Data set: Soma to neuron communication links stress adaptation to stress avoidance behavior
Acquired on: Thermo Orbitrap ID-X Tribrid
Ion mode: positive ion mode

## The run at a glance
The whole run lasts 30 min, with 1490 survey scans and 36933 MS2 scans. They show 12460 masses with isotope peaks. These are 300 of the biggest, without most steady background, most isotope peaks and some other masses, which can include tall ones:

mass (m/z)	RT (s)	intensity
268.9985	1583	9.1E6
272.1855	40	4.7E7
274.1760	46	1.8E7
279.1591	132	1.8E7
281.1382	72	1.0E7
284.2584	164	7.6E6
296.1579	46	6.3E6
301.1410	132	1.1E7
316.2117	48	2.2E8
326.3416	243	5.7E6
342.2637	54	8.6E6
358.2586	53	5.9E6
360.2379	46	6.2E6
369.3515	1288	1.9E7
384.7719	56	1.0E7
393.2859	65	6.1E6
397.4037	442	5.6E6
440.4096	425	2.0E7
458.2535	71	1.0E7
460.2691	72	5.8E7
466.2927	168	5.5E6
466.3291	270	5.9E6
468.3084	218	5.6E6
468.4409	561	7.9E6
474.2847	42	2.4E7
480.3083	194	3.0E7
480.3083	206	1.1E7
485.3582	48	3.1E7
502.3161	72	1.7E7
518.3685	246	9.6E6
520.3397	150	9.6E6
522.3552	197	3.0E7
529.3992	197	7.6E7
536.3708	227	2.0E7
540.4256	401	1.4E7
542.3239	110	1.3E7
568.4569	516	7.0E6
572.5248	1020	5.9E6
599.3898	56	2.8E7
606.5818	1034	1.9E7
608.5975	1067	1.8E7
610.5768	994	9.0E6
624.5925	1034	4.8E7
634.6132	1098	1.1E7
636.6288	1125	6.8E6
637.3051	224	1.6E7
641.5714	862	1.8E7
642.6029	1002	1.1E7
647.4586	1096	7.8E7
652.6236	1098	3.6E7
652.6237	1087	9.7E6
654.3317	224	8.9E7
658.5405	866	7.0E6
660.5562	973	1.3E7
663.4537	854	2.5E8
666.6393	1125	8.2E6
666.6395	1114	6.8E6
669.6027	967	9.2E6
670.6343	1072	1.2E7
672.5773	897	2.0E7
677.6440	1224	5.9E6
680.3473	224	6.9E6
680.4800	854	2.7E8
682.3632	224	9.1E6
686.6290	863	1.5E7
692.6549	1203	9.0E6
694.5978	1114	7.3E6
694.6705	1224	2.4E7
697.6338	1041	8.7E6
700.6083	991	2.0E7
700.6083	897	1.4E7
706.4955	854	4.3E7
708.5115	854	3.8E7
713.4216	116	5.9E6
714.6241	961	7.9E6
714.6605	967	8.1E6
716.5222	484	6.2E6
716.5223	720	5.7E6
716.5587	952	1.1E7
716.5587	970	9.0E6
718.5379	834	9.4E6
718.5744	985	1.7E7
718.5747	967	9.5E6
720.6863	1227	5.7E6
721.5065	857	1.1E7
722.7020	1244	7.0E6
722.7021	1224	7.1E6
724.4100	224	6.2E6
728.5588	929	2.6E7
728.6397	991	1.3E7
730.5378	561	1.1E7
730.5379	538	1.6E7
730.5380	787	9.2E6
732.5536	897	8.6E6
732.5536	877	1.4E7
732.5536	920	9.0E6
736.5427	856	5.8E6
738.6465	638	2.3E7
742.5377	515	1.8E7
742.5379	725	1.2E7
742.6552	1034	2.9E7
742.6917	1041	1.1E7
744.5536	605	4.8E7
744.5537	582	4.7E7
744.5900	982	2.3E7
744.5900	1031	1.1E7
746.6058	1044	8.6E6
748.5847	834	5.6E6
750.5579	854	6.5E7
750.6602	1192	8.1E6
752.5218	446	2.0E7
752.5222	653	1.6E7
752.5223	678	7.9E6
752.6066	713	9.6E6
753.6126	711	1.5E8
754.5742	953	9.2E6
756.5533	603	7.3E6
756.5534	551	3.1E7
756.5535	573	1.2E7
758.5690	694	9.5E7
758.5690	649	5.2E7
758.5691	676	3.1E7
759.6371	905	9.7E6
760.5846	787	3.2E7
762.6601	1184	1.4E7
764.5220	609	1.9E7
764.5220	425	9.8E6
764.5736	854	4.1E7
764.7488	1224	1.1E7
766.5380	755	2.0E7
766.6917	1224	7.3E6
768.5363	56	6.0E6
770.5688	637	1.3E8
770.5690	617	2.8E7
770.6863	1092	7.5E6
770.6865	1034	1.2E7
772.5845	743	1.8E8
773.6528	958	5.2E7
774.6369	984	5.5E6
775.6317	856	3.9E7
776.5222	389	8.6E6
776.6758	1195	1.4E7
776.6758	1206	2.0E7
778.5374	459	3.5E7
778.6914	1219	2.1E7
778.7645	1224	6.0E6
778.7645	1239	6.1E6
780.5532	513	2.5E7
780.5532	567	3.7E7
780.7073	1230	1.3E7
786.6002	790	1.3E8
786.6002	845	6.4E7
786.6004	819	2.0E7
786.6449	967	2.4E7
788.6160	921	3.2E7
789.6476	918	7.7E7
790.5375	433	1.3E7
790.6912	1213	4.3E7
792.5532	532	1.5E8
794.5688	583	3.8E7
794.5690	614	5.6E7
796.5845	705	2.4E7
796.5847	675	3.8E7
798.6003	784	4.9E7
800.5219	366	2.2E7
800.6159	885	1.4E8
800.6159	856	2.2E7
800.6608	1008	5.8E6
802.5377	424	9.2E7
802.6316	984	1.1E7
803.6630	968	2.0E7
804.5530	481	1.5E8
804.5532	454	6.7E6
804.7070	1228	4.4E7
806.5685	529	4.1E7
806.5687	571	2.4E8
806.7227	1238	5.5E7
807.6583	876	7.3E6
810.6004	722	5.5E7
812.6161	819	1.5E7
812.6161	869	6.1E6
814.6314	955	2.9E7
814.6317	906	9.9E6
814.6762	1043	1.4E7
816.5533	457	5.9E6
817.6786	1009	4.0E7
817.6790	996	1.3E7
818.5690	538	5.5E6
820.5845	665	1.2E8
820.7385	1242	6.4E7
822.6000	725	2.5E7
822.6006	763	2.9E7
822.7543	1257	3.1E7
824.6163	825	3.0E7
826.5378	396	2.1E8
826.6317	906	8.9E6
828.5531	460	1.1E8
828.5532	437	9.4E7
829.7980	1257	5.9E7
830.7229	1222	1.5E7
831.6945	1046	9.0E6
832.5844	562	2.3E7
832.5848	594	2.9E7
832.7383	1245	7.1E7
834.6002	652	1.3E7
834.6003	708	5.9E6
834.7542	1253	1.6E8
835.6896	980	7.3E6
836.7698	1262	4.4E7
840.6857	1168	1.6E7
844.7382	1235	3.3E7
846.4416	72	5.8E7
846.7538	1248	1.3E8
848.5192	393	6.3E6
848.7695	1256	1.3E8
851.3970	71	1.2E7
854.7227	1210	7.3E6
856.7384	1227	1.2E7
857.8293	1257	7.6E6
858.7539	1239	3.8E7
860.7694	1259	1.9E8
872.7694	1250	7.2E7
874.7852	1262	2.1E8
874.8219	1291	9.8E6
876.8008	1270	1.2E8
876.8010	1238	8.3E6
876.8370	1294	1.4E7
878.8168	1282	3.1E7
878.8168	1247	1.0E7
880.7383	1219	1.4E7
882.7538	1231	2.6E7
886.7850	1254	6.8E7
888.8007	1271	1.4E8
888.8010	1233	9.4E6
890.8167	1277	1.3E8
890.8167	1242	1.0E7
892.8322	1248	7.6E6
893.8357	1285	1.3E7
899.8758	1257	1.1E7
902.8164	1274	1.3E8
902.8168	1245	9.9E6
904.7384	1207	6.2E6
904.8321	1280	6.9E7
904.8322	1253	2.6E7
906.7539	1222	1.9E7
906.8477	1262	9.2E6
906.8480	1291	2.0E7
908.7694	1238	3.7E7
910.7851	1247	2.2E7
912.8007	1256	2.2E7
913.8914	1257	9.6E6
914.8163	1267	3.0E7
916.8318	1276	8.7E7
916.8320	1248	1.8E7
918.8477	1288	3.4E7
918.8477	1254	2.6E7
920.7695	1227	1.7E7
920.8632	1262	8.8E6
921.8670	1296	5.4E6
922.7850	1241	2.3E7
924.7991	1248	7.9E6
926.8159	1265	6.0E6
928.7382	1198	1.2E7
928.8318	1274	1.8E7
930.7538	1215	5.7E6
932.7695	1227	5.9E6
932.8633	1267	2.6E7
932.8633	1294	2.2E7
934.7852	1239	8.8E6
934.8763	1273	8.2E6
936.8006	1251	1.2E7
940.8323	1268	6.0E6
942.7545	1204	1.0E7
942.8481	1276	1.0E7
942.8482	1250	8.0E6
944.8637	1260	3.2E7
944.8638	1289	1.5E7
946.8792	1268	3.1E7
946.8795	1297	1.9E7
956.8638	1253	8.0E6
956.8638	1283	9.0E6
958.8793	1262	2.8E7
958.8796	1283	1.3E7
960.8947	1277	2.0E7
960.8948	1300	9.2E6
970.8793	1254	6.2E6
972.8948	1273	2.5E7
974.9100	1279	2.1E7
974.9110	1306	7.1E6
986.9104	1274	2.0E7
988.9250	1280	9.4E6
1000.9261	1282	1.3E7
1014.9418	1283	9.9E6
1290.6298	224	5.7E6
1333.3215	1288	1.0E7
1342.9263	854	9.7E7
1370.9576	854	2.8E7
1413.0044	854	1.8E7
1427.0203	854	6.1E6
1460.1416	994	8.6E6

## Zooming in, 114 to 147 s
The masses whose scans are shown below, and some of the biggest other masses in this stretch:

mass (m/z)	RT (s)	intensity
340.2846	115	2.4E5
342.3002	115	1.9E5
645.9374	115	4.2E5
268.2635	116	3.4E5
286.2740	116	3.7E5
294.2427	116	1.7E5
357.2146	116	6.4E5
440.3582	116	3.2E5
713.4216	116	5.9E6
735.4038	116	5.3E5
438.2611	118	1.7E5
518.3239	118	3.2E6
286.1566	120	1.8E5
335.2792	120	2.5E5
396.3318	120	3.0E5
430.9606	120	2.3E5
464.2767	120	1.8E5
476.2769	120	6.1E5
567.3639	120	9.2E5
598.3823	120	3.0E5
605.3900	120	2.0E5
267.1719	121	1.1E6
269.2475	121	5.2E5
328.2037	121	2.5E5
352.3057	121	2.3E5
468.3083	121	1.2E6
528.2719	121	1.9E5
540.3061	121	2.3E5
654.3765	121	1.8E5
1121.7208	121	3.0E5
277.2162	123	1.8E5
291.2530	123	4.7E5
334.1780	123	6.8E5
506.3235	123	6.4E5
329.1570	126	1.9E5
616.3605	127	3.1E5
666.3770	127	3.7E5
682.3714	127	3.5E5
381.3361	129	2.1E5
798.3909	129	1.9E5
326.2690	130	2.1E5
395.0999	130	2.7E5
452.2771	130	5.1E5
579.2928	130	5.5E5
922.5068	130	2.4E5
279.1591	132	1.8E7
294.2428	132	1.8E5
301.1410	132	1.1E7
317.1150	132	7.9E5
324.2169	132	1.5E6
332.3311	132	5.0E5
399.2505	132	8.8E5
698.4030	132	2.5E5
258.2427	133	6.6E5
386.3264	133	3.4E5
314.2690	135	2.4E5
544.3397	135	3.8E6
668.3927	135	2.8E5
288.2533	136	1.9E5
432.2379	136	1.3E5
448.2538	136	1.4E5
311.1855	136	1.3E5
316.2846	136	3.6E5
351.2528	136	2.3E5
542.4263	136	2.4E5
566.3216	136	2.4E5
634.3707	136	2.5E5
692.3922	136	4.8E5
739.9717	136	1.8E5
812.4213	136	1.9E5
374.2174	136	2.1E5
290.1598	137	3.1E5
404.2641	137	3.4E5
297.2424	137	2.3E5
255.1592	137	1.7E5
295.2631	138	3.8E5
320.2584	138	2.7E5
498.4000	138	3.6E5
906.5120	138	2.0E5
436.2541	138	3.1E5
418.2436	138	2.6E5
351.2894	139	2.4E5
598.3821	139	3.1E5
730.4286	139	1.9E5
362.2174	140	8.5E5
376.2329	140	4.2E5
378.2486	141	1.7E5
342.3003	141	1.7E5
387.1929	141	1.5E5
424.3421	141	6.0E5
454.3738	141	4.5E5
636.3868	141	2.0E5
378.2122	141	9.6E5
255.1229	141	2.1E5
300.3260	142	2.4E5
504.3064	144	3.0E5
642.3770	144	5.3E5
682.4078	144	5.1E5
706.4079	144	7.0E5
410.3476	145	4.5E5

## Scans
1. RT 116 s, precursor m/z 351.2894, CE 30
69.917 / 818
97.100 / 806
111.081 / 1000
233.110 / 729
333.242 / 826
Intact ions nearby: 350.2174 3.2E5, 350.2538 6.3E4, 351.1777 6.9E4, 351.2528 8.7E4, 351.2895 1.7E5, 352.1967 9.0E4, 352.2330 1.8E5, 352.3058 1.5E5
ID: Tentative composition C22H39O3+. Some main peaks are unassigned, so the spectrum may be mixed. The spectrum may be mixed.

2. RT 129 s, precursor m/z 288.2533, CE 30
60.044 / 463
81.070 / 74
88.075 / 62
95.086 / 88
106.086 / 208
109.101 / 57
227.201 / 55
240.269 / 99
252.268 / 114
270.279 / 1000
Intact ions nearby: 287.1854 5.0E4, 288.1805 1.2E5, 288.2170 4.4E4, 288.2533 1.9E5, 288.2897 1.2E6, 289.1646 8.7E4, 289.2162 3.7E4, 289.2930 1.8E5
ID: Fragment formulas: 106.086 C4H12NO2+, 95.086 C7H11+, 81.070 C6H9+, 60.044 C2H6NO+. The ion is C16H34NO3+. Some main peaks are unassigned, so the spectrum may be mixed. The spectrum may be mixed.

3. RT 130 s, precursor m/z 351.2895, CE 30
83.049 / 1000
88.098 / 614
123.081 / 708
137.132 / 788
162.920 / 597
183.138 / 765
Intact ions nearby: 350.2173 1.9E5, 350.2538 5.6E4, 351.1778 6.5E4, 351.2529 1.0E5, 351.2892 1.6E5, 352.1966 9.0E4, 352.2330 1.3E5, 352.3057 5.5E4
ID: Assigned product ions: 137.132 C10H17+, 83.049 C5H7O+. Tentative composition C22H39O3+. The spectrum may be mixed.
Chance of each structure for C22H38O3 [M+H]+: 3,4-Dimethyl-5-pentyl-2-furanundecanoic acid, CCCCCc1oc(CCCCCCCCCCC(=O)O)c(C)c1C (0.10); not listed (0.90)

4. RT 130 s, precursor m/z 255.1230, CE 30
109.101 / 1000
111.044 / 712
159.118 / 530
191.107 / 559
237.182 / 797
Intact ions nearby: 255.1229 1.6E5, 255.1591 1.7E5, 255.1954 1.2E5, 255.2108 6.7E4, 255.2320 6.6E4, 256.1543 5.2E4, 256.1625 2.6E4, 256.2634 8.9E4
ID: Tentative composition C13H19O5+. This scan alone may not settle the call. The spectrum may be mixed.

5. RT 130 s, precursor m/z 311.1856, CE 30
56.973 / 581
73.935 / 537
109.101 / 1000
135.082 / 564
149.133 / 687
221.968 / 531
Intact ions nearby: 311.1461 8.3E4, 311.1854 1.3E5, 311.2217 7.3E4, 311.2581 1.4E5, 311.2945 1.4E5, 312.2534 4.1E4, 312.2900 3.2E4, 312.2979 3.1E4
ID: Tentative composition C17H27O5+. This scan alone may not settle the call. Some main peaks are unassigned, so the spectrum may be mixed. The spectrum may be mixed.

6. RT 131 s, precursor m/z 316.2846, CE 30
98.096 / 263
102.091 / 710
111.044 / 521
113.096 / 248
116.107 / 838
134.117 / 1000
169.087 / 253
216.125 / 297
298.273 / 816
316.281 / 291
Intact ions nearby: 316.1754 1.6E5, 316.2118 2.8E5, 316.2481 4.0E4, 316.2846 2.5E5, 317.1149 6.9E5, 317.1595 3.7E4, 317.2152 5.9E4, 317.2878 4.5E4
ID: Tentative composition C18H38NO3+. This ion alone may not settle the call. The spectrum may be mixed.

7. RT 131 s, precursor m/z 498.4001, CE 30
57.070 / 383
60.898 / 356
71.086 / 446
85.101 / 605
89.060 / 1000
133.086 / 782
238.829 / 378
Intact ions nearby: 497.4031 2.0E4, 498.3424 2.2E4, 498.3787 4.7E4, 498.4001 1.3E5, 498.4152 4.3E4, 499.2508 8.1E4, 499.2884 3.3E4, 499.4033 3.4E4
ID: C25H56NO8+; most likely C25H52O8 as [M+NH4]+. No structure assigned. Likely class: Organooxygen compounds.
Chance of each structure for C25H52O8 [M+NH4]+: CCCCCCCCCCCOCCOCCOCCOCCOCCOCCOCCO (0.46); not listed (0.54)

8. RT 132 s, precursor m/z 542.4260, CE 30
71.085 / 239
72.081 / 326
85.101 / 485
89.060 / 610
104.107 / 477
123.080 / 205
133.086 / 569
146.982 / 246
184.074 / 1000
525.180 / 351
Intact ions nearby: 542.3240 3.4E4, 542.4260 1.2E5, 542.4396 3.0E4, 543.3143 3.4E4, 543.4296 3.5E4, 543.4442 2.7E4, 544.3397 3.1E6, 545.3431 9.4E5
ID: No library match. No confident formula. Low-mass fragments fit 104.107 C5H14NO+, 89.060 C4H9O2+, 85.101 C6H13+, 72.081 C4H10N+, 71.085 C5H11+.

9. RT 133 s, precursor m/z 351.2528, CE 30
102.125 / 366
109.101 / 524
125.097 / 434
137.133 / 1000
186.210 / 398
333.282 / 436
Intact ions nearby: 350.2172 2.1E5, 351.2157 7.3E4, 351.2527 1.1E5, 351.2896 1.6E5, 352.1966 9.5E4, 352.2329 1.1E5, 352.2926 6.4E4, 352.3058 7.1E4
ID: Tentative composition C21H35O4+. The spectrum may be mixed.
Chance of each structure for C21H34O4 [M+H]+: COC1C=C(CCC=C(C)CCC2C(C)(C)CCCC2(C)O)C(=O)O1 (0.16); C=C(OCOC)C1CCCCC1C(=O)OC1CC2CCC1(C)C2(C)C (0.03); not listed (0.81)

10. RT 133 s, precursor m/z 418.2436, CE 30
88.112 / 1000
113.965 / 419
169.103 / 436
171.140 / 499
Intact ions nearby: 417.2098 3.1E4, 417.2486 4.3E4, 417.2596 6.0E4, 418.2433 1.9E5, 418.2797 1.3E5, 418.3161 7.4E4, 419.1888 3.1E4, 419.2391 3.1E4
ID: Tentative composition C20H36NO8+. This scan alone may not settle the call. Some main peaks are unassigned, so the spectrum may be mixed. The spectrum may be mixed.

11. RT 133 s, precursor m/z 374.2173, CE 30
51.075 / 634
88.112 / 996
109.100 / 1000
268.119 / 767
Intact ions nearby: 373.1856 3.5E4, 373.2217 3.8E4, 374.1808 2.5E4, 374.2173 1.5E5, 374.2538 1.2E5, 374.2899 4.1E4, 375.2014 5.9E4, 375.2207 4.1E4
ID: Tentative composition C18H32NO7+. This ion alone may not settle the call. The spectrum may be mixed.

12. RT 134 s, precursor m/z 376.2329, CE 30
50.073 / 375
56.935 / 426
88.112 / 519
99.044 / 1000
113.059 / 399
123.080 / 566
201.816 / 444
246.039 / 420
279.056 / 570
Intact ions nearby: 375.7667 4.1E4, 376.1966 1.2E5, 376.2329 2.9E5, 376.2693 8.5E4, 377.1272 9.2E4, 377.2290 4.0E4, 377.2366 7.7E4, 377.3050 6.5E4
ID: Tentative composition C18H34NO7+. This scan alone may not settle the call.

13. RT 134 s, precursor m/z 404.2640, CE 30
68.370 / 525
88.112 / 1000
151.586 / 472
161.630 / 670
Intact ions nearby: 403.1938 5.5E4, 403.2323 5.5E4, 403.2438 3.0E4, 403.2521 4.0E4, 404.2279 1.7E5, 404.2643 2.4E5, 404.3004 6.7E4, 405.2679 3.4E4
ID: Tentative composition C20H38NO7+. This scan alone may not settle the call. Some main peaks are unassigned, so the spectrum may be mixed. The spectrum may be mixed.

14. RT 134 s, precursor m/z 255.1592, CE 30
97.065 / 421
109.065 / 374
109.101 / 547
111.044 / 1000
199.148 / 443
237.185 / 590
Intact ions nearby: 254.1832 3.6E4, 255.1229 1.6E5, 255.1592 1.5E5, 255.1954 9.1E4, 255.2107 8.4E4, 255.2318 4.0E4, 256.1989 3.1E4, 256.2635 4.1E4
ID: Tentative composition C14H23O4+. The spectrum may be mixed.

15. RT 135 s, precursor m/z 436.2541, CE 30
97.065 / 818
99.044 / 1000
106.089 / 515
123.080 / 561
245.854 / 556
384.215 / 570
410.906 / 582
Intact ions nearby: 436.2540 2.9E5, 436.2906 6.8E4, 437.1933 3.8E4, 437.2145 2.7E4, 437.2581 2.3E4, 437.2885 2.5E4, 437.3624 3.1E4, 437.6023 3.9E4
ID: Tentative composition C20H38NO9+. This ion alone may not settle the call.

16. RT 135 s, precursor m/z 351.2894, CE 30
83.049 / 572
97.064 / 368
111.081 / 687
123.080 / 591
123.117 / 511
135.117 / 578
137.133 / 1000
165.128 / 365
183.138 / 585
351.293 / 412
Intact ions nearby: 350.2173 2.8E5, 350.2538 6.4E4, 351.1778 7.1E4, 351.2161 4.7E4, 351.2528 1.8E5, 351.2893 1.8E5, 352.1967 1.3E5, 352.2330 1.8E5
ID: Assigned product ions: 183.138 C11H19O2+, 137.133 C10H17+, 135.117 C10H15+, 123.080 C8H11O+, 111.081 C7H11O+, 83.049 C5H7O+. Tentative composition C22H39O3+. The spectrum may be mixed.

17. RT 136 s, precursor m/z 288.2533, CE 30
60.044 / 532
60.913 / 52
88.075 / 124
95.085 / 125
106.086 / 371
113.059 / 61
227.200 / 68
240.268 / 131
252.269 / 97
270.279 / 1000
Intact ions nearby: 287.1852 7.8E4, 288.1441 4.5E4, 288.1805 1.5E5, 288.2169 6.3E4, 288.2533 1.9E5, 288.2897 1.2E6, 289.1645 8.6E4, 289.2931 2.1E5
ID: Fragment formulas: 227.200 C14H27O2+, 113.059 C6H9O2+, 106.086 C4H12NO2+, 95.085 C7H11+, 88.075 C4H10NO+, 60.044 C2H6NO+. The ion is C16H34NO3+. The spectrum may be mixed.

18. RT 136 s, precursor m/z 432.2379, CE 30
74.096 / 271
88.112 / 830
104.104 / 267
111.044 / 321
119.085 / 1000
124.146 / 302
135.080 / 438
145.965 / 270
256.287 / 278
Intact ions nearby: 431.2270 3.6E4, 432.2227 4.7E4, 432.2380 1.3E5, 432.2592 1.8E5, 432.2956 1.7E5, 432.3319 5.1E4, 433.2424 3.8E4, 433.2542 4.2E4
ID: Tentative composition C24H34NO6+. This scan alone may not settle the call. The spectrum may be mixed.

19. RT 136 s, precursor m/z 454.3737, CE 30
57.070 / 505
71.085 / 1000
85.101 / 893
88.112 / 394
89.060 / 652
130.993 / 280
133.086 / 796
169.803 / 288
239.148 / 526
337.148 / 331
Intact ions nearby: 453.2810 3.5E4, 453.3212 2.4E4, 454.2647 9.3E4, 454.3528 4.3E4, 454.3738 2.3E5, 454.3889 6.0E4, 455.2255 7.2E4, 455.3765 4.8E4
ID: Tentative composition C23H52NO7+. The spectrum may be mixed.

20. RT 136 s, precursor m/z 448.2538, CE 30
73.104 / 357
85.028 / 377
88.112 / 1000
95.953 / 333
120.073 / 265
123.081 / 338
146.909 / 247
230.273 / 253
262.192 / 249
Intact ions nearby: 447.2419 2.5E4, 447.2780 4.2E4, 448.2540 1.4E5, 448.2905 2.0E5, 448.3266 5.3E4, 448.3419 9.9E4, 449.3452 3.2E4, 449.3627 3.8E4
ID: The ion is C21H38NO9+. This scan alone may not settle the call. The spectrum may be mixed.

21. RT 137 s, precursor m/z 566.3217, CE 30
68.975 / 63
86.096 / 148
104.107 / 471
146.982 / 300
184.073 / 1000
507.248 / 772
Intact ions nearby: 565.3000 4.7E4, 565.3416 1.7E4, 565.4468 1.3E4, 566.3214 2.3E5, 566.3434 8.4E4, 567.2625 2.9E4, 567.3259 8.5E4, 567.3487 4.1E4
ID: The ion is C28H50NNaO7P+. Likely class: Glycerophospholipids.

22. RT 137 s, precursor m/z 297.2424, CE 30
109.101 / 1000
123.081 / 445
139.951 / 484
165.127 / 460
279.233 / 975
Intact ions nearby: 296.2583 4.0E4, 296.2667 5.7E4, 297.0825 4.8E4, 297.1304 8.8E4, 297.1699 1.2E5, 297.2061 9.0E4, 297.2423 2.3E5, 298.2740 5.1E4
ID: Assigned product ions: 165.127 C11H17O+, 123.081 C8H11O+, 109.101 C8H13+. C18H33O3+; most likely C18H32O3 as [M+H]+. No structure assigned. The spectrum may be mixed.

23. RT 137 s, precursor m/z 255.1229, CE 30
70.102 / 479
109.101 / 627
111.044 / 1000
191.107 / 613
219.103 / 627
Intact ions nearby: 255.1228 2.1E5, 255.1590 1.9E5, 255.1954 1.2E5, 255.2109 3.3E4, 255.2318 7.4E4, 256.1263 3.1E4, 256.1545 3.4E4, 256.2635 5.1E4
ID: Tentative composition C13H19O5+. This scan alone may not settle the call. The spectrum may be mixed.

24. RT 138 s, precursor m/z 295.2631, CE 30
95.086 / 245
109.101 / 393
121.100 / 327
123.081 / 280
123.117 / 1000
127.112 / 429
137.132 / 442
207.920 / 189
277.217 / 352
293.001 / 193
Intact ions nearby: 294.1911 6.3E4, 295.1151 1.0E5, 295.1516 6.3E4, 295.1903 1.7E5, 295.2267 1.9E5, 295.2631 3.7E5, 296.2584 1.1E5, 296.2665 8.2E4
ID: The ion is C19H35O2+.

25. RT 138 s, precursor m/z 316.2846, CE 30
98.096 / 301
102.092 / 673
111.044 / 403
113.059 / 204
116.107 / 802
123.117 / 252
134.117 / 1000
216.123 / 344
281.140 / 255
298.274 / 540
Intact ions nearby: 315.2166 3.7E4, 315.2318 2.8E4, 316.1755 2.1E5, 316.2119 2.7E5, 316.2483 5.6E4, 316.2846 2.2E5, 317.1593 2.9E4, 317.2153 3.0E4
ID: [M+H]+ of C18H37NO3; a weak lead is N,N-bis(2-hydroxypropyl)dodecanamide, CCCCCCCCCCCC(=O)N(CC(C)O)CC(C)O or something close to it. Likely class: Fatty Acyls. The spectrum may be mixed.

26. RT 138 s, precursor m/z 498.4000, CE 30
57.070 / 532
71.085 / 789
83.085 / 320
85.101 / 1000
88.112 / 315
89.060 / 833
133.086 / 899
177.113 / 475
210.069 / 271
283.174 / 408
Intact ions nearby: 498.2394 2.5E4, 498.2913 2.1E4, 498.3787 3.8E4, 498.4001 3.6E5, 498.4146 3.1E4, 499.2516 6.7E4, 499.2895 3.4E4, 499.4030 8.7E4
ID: The ion is C25H56NO8+. Likely class: Organooxygen compounds.

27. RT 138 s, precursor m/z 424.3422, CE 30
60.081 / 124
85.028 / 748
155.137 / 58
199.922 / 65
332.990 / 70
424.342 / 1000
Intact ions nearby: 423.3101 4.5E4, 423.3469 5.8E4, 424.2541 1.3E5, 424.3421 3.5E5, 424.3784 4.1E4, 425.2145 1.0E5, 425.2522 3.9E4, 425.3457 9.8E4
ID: Fragment formulas: 85.028 C4H5O2+, 60.081 C3H10N+. The ion is C25H46NO4+.

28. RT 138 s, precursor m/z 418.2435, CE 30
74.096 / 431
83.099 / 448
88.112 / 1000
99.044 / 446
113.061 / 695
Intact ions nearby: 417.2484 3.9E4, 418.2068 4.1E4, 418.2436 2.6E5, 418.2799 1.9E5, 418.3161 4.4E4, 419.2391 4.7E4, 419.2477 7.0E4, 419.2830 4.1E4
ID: Tentative composition C20H36NO8+. This scan alone may not settle the call. The spectrum may be mixed.

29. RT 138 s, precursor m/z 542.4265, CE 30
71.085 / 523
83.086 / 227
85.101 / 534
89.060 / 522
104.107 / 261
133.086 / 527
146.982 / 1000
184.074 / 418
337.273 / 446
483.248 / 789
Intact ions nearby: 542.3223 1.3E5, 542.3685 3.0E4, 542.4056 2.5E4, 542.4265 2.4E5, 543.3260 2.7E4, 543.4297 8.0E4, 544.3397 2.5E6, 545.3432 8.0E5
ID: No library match. No confident formula. Low-mass fragments fit 133.086 C6H13O3+, 104.107 C5H14NO+, 89.060 C4H9O2+, 85.101 C6H13+, 71.085 C5H11+.

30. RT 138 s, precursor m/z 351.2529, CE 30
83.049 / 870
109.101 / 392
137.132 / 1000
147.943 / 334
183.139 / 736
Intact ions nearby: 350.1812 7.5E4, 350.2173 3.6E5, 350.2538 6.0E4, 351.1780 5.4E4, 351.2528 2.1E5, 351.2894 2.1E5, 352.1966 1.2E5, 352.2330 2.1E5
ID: The ion is C21H35O4+. This scan alone may not settle the call. The spectrum may be mixed.

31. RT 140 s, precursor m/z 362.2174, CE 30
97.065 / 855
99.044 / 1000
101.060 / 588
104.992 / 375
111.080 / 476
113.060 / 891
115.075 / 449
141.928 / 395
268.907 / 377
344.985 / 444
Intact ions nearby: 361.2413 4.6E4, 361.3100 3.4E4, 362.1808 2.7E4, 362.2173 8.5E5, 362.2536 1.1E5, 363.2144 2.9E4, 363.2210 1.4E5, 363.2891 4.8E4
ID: Assigned ions: 115.075 C6H11O2+, 113.060 C6H9O2+, 111.080 C7H11O+, 101.060 C5H9O2+, 99.044 C5H7O2+, 97.065 C6H9O+. The ion is C17H32NO7+.

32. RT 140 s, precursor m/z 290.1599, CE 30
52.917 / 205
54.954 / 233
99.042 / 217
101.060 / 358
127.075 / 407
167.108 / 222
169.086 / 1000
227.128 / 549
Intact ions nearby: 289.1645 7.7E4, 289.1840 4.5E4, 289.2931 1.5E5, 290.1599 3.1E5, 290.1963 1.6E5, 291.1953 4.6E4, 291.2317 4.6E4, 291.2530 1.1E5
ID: C13H24NO6+; most likely C13H20O6 as [M+NH4]+. No structure assigned.

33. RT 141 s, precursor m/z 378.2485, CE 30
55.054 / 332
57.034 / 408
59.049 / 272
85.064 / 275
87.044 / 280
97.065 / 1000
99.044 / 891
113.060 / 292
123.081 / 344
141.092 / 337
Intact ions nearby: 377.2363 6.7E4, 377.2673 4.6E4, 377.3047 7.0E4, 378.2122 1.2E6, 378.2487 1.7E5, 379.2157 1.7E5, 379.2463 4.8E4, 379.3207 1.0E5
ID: Fragment formulas: 123.081 C8H11O+, 113.060 C6H9O2+, 99.044 C5H7O2+, 97.065 C6H9O+, 57.034 C3H5O+, 55.054 C4H7+. The ion is C18H36NO7+.

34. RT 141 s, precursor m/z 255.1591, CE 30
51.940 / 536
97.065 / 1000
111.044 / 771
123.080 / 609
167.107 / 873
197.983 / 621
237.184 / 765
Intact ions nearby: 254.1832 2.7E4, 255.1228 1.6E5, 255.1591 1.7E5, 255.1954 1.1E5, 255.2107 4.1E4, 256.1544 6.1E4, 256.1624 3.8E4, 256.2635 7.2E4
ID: Tentative composition C14H23O4+. This scan alone may not settle the call. The spectrum may be mixed.

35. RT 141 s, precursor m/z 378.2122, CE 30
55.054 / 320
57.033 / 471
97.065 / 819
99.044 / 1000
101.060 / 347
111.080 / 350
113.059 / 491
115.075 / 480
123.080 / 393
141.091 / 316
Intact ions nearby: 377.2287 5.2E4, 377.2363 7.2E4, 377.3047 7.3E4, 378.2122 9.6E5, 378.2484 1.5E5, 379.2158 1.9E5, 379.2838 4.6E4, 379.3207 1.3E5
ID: Assigned ions: 115.075 C6H11O2+, 113.059 C6H9O2+, 99.044 C5H7O2+, 97.065 C6H9O+. Tentative composition C17H32NO8+.

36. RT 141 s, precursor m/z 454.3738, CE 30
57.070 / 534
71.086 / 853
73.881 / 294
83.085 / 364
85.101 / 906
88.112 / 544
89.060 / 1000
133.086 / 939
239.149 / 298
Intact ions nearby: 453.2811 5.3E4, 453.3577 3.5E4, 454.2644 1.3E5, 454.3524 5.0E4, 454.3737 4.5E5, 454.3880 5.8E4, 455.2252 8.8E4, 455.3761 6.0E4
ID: The ion is C23H52NO7+. Likely class: Organooxygen compounds.

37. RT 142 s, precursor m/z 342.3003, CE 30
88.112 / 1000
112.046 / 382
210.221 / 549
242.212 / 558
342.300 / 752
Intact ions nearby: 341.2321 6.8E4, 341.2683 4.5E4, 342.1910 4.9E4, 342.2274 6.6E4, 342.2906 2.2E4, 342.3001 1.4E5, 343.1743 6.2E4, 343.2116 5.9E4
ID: The ion is C20H40NO3+.

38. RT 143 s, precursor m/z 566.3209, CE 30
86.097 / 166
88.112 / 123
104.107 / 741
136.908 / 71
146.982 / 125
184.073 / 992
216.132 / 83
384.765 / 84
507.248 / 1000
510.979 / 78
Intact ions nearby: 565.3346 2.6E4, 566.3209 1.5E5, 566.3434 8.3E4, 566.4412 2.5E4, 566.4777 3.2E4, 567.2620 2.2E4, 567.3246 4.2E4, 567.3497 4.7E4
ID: Peaks explained: 507.248 C25H41NaO7P+, 104.107 C5H14NO+, 86.097 C5H12N+. The ion is C28H50NNaO7P+. Likely class: Glycerophospholipids.

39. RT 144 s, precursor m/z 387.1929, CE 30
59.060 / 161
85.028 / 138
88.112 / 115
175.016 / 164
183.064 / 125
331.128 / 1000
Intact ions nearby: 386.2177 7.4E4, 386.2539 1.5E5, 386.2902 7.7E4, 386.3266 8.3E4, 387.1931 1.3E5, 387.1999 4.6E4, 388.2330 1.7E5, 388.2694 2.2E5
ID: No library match. No confident formula. Low-mass fragments fit 88.112 C5H14N+, 85.028 C4H5O2+, 59.060 C2H7N2+. The spectrum may be mixed.

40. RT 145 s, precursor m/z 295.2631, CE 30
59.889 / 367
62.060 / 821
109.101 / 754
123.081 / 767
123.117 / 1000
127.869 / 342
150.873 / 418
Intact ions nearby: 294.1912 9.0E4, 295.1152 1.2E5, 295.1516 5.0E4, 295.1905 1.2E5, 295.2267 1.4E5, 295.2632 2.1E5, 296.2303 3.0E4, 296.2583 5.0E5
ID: Fragment formulas: 123.117 C9H15+, 123.081 C8H11O+, 109.101 C8H13+. The ion is C19H35O2+.

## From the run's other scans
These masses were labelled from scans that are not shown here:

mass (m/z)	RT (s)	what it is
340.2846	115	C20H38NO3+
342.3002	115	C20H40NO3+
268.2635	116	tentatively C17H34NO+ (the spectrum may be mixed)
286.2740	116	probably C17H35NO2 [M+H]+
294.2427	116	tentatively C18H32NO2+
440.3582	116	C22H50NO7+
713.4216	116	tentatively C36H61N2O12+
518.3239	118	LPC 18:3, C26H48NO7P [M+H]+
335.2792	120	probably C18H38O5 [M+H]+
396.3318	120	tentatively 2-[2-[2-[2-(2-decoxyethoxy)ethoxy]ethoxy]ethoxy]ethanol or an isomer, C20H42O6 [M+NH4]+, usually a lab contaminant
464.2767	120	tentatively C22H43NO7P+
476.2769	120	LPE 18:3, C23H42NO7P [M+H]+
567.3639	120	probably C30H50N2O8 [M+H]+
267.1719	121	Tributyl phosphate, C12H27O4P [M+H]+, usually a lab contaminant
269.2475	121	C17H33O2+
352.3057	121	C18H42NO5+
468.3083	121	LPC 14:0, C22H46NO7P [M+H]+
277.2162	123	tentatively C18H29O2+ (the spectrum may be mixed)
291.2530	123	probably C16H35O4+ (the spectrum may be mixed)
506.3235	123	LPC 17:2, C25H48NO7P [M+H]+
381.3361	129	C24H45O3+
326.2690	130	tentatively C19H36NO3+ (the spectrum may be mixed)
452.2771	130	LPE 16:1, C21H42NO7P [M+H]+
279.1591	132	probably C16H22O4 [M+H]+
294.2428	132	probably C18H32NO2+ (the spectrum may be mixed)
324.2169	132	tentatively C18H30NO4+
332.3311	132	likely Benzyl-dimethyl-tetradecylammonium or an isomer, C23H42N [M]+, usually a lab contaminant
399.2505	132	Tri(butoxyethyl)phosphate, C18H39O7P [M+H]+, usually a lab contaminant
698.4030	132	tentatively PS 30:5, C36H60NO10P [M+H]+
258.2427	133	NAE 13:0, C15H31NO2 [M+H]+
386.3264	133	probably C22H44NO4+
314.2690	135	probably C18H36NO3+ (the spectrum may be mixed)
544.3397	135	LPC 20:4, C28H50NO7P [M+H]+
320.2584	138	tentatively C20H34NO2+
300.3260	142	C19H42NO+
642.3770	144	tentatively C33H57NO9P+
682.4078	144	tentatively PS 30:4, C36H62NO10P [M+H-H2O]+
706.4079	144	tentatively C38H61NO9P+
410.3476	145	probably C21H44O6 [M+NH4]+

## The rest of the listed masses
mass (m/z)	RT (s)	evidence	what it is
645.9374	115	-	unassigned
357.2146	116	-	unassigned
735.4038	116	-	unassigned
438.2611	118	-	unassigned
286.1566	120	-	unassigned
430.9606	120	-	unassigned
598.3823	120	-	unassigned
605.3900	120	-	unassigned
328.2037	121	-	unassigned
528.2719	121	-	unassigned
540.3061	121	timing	probably [M+Na]+ of the molecule that gives 518.3239 (LPC 18:3)
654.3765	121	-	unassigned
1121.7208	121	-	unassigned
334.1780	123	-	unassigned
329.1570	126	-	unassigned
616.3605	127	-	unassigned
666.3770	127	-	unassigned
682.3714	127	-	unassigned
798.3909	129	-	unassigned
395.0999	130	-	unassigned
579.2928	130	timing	probably [2M+Na]+ of the molecule that gives 279.1591 (C16H22O4)
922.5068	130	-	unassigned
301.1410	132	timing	probably [M+Na]+ of the molecule that gives 279.1591 (C16H22O4)
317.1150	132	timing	probably [M+K]+ of the molecule that gives 279.1591 (C16H22O4)
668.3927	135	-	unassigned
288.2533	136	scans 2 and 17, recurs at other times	probably C16H34NO3+ (the spectrum may be mixed) (perhaps background, or a peak's tail)
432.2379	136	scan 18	tentatively C24H34NO6+ (the spectrum may be mixed)
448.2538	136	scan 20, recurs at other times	probably C21H38NO9+ (the spectrum may be mixed) (perhaps background, or a peak's tail)
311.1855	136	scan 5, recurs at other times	tentatively C17H27O5+ (the spectrum may be mixed) (perhaps background, or a peak's tail)
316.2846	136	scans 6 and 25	tentatively N,N-bis(2-hydroxypropyl)dodecanamide or an isomer, C18H37NO3 [M+H]+ (the spectrum may be mixed), usually a lab contaminant
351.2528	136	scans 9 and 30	tentatively C21H35O4+ (the spectrum may be mixed)
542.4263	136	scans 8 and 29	unassigned
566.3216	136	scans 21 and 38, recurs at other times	C28H50NNaO7P+ (perhaps background, or a peak's tail)
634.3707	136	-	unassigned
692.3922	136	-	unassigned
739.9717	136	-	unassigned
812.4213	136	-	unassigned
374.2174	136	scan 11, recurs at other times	tentatively C18H32NO7+ (the spectrum may be mixed) (perhaps background, or a peak's tail)
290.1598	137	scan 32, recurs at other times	probably C13H20O6 [M+NH4]+ (perhaps background, or a peak's tail)
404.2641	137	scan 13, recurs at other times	tentatively C20H38NO7+ (the spectrum may be mixed) (perhaps background, or a peak's tail)
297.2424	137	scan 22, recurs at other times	probably C18H32O3 [M+H]+ (the spectrum may be mixed) (perhaps background, or a peak's tail)
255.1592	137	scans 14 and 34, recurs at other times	tentatively C14H23O4+ (the spectrum may be mixed) (perhaps background, or a peak's tail)
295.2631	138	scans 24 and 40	C19H35O2+
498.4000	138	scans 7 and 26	probably C25H52O8 [M+NH4]+
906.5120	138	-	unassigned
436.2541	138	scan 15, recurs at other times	tentatively C20H38NO9+ (perhaps background, or a peak's tail)
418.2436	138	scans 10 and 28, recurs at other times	tentatively C20H36NO8+ (the spectrum may be mixed) (perhaps background, or a peak's tail)
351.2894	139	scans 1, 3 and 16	tentatively C22H39O3+ (the spectrum may be mixed)
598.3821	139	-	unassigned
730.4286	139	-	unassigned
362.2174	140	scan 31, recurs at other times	C17H32NO7+ (perhaps background, or a peak's tail)
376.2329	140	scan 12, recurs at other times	tentatively C18H34NO7+ (perhaps background, or a peak's tail)
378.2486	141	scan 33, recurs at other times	C18H36NO7+ (perhaps background, or a peak's tail)
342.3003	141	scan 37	C20H40NO3+
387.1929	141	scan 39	unassigned
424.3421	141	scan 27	C25H46NO4+
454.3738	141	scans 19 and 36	tentatively C23H52NO7+ (the spectrum may be mixed)
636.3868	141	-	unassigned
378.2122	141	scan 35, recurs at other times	tentatively C17H32NO8+ (perhaps background, or a peak's tail)
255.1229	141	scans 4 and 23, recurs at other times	tentatively C13H19O5+ (the spectrum may be mixed) (perhaps background, or a peak's tail)
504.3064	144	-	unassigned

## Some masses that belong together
- At 118 s, 2 masses probably come from one molecule, LPC 18:3 (C26H48NO7P): 518.3239 [M+H]+ and 540.3061 [M+Na]+.
- At 132 s, 4 masses probably come from one molecule, C16H22O4: 279.1591 [M+H]+, 301.1410 [M+Na]+, 317.1150 [M+K]+ and 579.2928 [2M+Na]+.